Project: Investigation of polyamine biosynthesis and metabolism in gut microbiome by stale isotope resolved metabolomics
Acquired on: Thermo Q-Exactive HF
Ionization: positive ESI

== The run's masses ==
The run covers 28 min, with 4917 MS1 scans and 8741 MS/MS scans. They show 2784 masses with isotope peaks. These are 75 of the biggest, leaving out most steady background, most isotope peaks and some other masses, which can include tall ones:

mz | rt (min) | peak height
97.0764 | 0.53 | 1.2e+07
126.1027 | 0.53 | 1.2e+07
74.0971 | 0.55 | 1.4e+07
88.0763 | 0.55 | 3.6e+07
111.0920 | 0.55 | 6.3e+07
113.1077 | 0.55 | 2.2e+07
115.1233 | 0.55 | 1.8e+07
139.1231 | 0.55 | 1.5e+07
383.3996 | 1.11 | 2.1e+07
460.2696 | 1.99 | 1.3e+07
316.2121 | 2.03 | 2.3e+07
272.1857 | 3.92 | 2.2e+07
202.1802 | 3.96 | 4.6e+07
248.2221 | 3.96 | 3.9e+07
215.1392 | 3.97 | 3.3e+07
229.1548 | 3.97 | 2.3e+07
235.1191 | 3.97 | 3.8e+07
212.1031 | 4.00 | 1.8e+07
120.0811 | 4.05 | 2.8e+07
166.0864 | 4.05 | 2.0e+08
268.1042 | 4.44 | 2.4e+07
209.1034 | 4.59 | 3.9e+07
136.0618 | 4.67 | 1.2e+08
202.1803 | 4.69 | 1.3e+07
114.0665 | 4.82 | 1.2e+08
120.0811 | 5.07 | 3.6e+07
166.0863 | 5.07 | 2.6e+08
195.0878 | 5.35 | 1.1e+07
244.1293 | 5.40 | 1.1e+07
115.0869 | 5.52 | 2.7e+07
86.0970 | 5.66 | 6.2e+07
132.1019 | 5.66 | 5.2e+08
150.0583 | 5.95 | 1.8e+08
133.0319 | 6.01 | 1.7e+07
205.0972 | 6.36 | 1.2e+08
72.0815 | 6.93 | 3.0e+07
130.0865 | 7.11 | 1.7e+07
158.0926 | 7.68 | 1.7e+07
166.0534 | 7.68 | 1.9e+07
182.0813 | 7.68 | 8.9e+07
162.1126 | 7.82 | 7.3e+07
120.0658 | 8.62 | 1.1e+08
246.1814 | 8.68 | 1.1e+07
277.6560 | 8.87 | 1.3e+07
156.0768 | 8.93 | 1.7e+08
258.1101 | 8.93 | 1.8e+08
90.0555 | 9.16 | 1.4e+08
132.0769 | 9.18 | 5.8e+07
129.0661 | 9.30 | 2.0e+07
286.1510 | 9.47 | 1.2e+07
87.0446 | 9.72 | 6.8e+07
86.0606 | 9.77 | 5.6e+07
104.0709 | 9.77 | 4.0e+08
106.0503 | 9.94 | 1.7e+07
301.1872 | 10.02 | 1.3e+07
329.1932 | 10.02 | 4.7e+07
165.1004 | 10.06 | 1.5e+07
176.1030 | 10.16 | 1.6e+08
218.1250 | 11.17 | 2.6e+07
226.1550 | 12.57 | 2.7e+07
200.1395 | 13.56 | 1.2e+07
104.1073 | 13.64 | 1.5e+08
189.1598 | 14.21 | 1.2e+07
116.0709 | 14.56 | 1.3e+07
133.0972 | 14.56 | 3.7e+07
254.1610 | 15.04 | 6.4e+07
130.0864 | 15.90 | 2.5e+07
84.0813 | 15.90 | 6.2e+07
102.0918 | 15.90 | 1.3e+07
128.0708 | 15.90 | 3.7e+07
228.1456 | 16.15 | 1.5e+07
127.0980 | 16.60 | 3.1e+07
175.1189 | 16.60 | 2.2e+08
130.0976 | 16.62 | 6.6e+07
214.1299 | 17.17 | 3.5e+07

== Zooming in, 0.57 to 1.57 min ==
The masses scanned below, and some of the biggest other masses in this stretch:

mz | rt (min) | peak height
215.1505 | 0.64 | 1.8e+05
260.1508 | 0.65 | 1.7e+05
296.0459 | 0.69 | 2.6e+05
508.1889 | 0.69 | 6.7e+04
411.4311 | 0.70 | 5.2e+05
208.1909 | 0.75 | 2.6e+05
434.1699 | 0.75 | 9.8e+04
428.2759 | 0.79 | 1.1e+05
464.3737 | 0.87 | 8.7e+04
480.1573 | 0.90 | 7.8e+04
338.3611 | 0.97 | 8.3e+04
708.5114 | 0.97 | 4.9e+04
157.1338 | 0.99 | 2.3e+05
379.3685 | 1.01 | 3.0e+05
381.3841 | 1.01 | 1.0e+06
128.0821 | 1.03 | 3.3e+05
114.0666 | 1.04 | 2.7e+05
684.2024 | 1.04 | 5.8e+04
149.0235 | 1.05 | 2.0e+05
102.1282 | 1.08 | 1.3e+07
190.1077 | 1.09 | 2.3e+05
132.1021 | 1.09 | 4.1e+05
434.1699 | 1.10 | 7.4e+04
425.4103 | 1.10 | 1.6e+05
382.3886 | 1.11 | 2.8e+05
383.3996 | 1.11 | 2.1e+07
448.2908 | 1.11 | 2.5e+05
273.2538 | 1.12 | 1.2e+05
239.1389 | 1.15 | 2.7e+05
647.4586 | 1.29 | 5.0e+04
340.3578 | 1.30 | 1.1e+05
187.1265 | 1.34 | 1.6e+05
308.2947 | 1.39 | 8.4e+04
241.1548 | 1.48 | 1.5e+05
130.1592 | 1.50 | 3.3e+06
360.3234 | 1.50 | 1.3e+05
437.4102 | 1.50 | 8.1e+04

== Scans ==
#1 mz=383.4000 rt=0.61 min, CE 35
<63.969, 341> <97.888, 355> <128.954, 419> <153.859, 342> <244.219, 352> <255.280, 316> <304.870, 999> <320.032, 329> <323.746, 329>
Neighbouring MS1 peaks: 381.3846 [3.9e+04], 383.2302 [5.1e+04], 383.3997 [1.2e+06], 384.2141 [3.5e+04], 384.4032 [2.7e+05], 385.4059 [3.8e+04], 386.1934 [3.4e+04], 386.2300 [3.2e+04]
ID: Best ion formula, uncertain: C24H51N2O+. Another ion of the same compound would help confirm this. Some main peaks are unassigned, so the spectrum may be mixed.

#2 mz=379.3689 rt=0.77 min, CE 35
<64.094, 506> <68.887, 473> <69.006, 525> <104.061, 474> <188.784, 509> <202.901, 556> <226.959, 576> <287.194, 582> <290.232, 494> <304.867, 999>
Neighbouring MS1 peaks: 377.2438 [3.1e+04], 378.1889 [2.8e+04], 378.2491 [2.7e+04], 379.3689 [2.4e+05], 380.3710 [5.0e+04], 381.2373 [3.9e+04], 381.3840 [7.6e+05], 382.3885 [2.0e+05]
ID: Best ion formula, uncertain: C24H47N2O+. Another ion of the same compound would help confirm this. Some main peaks are unassigned, so the spectrum may be mixed.

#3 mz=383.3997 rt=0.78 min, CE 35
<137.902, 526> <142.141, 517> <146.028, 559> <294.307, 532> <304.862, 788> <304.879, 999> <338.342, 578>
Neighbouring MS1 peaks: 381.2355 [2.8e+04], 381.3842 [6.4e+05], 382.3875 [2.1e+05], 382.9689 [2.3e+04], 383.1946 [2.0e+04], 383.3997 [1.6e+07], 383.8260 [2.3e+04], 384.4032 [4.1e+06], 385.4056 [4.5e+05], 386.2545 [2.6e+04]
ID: Best ion formula, uncertain: C24H51N2O+. Another ion of the same compound would help confirm this. Some main peaks are unassigned, so the spectrum may be mixed.

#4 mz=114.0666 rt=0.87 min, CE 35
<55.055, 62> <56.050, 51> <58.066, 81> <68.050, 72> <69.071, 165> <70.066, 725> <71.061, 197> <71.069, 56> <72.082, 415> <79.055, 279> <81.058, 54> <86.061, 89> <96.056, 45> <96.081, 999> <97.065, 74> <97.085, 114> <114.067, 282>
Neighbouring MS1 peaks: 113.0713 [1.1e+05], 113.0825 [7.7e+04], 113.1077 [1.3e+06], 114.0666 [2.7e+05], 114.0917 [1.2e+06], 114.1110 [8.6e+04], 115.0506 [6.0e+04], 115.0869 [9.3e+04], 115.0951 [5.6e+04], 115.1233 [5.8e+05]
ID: Likely formula C4H7N3O ([M+H]+, ion C4H8N3O+). The spectrum may be mixed.

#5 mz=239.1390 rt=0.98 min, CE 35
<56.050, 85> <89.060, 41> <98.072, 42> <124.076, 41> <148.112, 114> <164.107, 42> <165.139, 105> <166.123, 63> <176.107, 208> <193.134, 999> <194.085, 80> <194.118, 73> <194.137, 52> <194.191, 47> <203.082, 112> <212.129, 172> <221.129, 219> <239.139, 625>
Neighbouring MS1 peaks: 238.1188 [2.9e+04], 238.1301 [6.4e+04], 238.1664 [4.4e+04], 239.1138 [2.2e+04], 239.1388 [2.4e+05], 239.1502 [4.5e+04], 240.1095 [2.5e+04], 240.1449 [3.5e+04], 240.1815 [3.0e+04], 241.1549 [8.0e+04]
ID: The ion is C12H19N2O3+.
Assigned peaks:
- 239.139 = precursor
- 221.129 = C12H17N2O2+
- 212.129 = C11H18NO3+
- 194.118 = C11H16NO2+
- 193.134 = C11H17N2O+
- 176.107 = C11H14NO+
- 166.123 = C10H16NO+
- 165.139 = C10H17N2+
- 164.107 = C10H14NO+
- 148.112 = C10H14N+
- 124.076 = C7H10NO+
- 56.050 = C3H6N+

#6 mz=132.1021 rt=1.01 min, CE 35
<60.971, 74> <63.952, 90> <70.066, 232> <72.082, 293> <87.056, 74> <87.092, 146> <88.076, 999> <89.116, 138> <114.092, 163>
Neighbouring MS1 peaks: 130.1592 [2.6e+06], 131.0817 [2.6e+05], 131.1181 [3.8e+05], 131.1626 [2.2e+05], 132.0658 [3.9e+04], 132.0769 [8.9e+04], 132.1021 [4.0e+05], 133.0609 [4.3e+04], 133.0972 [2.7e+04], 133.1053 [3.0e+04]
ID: Likely formula C6H13NO2 ([M+H]+, ion C6H14NO2+).
Structure candidates for C6H13NO2 [M+H]+, most likely first:
- 4-(2-Hydroxyethyl)morpholine, OCCN1CCOCC1, p=17%
- something else, p=83%
Assigned peaks:
- 114.092 = C6H12NO+
- 88.076 = C4H10NO+
- 72.082 = C4H10N+
- 70.066 = C4H8N+

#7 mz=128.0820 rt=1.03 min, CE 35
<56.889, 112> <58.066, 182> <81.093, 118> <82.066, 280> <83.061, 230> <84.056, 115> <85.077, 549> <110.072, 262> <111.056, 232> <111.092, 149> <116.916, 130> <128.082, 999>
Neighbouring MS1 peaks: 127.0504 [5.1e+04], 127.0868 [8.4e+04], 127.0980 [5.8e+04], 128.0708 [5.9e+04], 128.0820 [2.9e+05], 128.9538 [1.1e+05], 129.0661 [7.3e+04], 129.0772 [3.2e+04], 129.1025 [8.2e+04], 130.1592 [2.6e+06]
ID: The ion is C5H10N3O+.
Assigned peaks:
- 128.082 = precursor
- 111.056 = C5H7N2O+
- 110.072 = C5H8N3+
- 85.077 = C4H9N2+
- 84.056 = C3H6N3+
- 83.061 = C4H7N2+
- 58.066 = C3H8N+

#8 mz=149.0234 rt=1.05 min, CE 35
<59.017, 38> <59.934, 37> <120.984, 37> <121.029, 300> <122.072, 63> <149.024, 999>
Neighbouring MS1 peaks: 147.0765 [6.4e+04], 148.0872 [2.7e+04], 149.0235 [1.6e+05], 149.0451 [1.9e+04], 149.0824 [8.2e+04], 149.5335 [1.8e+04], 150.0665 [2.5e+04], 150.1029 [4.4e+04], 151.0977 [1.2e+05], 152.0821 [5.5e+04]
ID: The ion is C8H5O3+.
Assigned peaks:
- 149.024 = precursor
- 121.029 = C7H5O2+

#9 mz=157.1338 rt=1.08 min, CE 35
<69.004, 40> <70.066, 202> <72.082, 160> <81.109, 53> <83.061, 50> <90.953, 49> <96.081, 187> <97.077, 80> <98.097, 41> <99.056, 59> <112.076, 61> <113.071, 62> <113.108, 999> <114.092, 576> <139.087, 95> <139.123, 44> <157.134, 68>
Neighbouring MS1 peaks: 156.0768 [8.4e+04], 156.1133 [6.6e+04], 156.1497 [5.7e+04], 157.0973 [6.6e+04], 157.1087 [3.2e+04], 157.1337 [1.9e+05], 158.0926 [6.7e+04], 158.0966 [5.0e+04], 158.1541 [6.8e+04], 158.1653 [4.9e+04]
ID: Likely formula C8H16N2O ([M+H]+, ion C8H17N2O+).
Assigned peaks:
- 157.134 = precursor
- 139.123 = C8H15N2+
- 114.092 = C6H12NO+
- 113.108 = C6H13N2+
- 113.071 = C5H9N2O+
- 112.076 = C6H10NO+
- 99.056 = C4H7N2O+
- 98.097 = C6H12N+
- 97.077 = C5H9N2+
- 96.081 = C6H10N+
- 83.061 = C4H7N2+
- 72.082 = C4H10N+
- 70.066 = C4H8N+

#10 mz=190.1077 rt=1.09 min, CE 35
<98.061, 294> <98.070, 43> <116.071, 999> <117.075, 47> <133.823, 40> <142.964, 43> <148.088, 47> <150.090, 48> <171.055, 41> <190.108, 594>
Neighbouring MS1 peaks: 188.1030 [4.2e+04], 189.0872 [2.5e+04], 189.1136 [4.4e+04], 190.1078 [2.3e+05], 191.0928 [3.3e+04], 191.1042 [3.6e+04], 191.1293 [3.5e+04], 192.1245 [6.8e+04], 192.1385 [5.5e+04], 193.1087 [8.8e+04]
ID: The ion is C8H16NO4+.
Assigned peaks:
- 190.108 = precursor
- 116.071 = C5H10NO2+
- 98.061 = C5H8NO+

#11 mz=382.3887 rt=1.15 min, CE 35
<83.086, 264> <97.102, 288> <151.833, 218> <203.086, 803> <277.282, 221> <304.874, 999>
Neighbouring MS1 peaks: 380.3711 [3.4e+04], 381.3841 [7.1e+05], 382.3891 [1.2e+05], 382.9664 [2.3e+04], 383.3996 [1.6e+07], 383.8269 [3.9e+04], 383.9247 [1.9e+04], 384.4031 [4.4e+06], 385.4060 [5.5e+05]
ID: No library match. Formula: undetermined. Fragments with one fitting formula: 97.102 C7H13+, 83.086 C6H11+.

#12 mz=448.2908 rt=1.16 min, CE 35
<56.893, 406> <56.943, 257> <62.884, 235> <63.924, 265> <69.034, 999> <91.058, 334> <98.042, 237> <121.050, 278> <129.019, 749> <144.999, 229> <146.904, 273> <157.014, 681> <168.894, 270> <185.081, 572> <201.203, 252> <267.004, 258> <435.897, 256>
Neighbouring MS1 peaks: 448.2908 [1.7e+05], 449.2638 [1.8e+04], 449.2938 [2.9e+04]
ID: Best ion formula, uncertain: C22H42NO8+.
Assigned peaks:
- 185.081 = C9H13O4+
- 157.014 = C6H5O5+
- 129.019 = C5H5O4+
- 121.050 = C4H9O4+
- 69.034 = C4H5O+

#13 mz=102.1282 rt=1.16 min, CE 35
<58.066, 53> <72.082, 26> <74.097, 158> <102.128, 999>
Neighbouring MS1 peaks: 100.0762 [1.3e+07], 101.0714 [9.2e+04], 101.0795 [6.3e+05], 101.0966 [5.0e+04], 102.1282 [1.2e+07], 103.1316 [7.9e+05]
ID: Tentatively Triethylamine, CCN(CC)CC (C6H15N, [M+H]+).
Structure candidates for C6H15N [M+H]+, most likely first:
- Triethylamine, CCN(CC)CC, p=55%
- something else, p=45%
Assigned peaks:
- 102.128 = precursor
- 74.097 = C4H12N+
- 72.082 = C4H10N+
- 58.066 = C3H8N+

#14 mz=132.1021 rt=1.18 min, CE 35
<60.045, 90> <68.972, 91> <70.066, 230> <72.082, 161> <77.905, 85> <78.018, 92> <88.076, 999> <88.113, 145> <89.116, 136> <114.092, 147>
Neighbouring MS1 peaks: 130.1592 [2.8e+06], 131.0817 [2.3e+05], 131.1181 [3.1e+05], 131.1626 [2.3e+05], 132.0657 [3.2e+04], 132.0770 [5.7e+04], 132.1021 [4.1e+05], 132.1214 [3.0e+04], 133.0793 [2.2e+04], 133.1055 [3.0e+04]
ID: Likely formula C6H13NO2 ([M+H]+, ion C6H14NO2+).
Structure candidates for C6H13NO2 [M+H]+, most likely first:
- 4-(2-Hydroxyethyl)morpholine, OCCN1CCOCC1, p=17%
- something else, p=83%
Assigned peaks:
- 114.092 = C6H12NO+
- 88.113 = C5H14N+
- 88.076 = C4H10NO+
- 72.082 = C4H10N+
- 70.066 = C4H8N+
- 60.045 = C2H6NO+

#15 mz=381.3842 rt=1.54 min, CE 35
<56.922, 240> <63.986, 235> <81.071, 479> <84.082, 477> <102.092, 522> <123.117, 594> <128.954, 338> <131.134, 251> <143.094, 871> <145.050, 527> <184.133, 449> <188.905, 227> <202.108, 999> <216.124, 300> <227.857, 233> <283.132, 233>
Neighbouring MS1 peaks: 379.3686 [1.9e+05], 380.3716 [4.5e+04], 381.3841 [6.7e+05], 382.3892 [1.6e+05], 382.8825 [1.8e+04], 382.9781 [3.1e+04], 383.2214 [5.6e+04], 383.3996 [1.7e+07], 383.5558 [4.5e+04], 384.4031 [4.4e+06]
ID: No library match. Formula: undetermined. Fragments with one fitting formula: 123.117 C9H15+, 102.092 C5H12NO+, 84.082 C5H10N+, 81.071 C6H9+. Possible markers: 84.082 (lysine or pipecolate immonium).

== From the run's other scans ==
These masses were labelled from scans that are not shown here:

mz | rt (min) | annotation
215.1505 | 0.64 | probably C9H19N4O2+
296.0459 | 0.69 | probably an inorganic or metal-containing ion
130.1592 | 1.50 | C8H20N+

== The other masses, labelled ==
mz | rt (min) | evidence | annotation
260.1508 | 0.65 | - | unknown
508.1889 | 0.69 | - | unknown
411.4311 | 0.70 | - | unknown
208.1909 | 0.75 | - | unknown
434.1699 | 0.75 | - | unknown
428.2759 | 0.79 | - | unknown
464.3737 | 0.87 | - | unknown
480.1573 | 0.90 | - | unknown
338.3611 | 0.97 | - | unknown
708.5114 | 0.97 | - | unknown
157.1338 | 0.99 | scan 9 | probably C8H16N2O [M+H]+
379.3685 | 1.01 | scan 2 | tentatively C24H47N2O+ (the spectrum may be mixed)
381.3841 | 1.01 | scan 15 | unknown
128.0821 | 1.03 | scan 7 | C5H10N3O+
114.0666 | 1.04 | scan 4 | probably C4H7N3O [M+H]+ (the spectrum may be mixed)
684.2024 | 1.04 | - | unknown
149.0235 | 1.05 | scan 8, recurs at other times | C8H5O3+ (perhaps background, or a peak's tail)
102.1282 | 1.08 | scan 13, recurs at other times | tentatively Triethylamine, C6H15N [M+H]+, usually a lab contaminant (perhaps background, or a peak's tail)
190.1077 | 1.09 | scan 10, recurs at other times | C8H16NO4+ (perhaps background, or a peak's tail)
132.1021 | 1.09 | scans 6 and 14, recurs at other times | probably C6H13NO2 [M+H]+ (perhaps background, or a peak's tail)
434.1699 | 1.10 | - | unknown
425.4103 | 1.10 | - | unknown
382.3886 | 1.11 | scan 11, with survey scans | probably an isotope peak of 381.3841
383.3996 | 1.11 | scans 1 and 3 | tentatively C24H51N2O+ (the spectrum may be mixed)
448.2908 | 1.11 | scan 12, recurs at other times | tentatively C22H42NO8+ (perhaps background, or a peak's tail)
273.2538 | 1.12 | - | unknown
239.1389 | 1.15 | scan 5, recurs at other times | C12H19N2O3+ (perhaps background, or a peak's tail)
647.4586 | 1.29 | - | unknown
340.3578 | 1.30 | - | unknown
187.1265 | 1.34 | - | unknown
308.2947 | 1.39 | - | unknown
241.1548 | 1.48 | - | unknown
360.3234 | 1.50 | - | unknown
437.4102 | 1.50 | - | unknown